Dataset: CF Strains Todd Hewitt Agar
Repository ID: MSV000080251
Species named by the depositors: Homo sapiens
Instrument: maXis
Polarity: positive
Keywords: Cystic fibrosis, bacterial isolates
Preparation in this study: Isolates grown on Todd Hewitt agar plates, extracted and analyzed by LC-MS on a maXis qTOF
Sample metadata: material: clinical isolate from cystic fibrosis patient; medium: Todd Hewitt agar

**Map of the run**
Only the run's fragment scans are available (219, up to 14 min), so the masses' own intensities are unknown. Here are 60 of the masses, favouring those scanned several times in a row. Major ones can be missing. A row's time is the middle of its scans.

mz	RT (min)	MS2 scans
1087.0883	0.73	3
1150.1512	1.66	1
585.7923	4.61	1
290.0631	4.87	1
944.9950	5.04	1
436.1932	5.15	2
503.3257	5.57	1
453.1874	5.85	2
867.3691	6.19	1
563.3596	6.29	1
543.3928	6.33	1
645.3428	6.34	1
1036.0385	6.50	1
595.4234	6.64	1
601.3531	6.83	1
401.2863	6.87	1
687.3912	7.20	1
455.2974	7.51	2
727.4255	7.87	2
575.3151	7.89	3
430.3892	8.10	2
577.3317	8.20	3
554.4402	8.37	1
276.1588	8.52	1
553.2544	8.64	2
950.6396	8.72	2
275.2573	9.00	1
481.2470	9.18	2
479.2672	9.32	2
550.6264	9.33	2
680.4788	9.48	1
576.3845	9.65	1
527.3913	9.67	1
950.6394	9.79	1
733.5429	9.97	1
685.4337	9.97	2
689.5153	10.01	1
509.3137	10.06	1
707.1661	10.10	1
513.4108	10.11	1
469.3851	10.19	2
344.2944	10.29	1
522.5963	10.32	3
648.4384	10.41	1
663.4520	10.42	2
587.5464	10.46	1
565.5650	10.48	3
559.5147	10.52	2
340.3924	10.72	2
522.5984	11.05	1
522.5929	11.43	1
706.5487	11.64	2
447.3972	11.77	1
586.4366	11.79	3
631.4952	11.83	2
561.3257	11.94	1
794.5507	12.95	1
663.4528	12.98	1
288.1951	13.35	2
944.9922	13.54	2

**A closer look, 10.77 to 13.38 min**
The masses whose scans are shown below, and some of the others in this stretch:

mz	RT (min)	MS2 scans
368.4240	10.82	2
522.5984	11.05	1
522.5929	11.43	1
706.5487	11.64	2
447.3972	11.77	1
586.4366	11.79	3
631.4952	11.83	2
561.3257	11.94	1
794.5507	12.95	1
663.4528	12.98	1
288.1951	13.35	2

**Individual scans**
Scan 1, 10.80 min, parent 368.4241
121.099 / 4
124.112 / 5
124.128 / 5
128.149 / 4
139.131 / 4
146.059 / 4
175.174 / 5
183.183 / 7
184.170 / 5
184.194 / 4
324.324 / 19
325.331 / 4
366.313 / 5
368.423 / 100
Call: Best ion formula, uncertain: C25H54N+. This scan alone may not settle the call.

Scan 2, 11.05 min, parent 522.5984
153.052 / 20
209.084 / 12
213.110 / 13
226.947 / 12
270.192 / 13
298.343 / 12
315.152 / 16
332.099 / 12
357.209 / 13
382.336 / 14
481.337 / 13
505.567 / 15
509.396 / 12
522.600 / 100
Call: Best ion formula, uncertain: C36H76N+. Much of the strong signal is not assigned to this ion.

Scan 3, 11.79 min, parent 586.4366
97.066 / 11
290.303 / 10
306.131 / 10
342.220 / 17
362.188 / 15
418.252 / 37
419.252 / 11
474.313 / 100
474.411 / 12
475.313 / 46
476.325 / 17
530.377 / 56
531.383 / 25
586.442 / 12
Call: Best ion formula, uncertain: C38H56N3O2+. (p = 0.58).
Peaks:
m/z 342.220 C25H28N+
m/z 362.188 C22H24N3O2+
m/z 474.313 C30H40N3O2+
m/z 474.411 C34H52N+
m/z 476.325 C30H42N3O2+
m/z 530.377 C34H48N3O2+ loss of C4H8
m/z 586.442 C38H56N3O2+ precursor

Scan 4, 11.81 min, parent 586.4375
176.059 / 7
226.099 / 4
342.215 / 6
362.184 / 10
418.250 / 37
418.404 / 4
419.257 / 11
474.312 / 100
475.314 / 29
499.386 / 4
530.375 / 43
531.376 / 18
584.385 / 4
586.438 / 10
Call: Likely formula C36H60NO3P ([M+H]+, ion C36H61NO3P+). (p = 0.80).
Peaks:
m/z 362.184 C20H29NO3P+
m/z 418.250 C24H37NO3P+
m/z 474.312 C28H45NO3P+
m/z 530.375 C32H53NO3P+ loss of C4H8
m/z 586.438 C36H61NO3P+ precursor
Ranked candidates for C36H60NO3P [M+H]+:
CCCCN(CCCC)P(=O)(Oc1ccc(C(C)(C)C)cc1C(C)(C)C)Oc1ccc(C(C)(C)C)cc1C(C)(C)C (in silico) 11%
CC(C)(C)c1cc(C(C)(C)C)c(OP(N)(=O)Oc2c(C(C)(C)C)cc(C(C)(C)C)cc2C(C)(C)C)c(C(C)(C)C)c1 (in silico) 3%
none of these 86%

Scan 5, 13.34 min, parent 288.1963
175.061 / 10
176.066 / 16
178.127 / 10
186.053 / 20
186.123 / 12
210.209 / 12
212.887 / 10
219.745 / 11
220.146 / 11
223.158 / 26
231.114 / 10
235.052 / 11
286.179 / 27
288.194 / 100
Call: Best ion formula, uncertain: C18H26NO2+.

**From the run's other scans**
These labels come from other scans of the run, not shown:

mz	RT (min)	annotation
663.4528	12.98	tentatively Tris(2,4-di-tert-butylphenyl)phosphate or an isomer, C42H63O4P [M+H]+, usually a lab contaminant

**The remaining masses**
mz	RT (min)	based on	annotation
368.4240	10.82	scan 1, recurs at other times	tentatively C25H54N+ (perhaps background, or a peak's tail)
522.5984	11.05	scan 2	tentatively C36H76N+ (the spectrum may be mixed)
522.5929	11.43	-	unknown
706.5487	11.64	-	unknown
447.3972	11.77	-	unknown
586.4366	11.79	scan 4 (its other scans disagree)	probably C36H60NO3P [M+H]+
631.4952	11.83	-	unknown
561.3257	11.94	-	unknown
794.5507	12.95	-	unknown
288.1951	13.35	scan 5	tentatively C18H26NO2+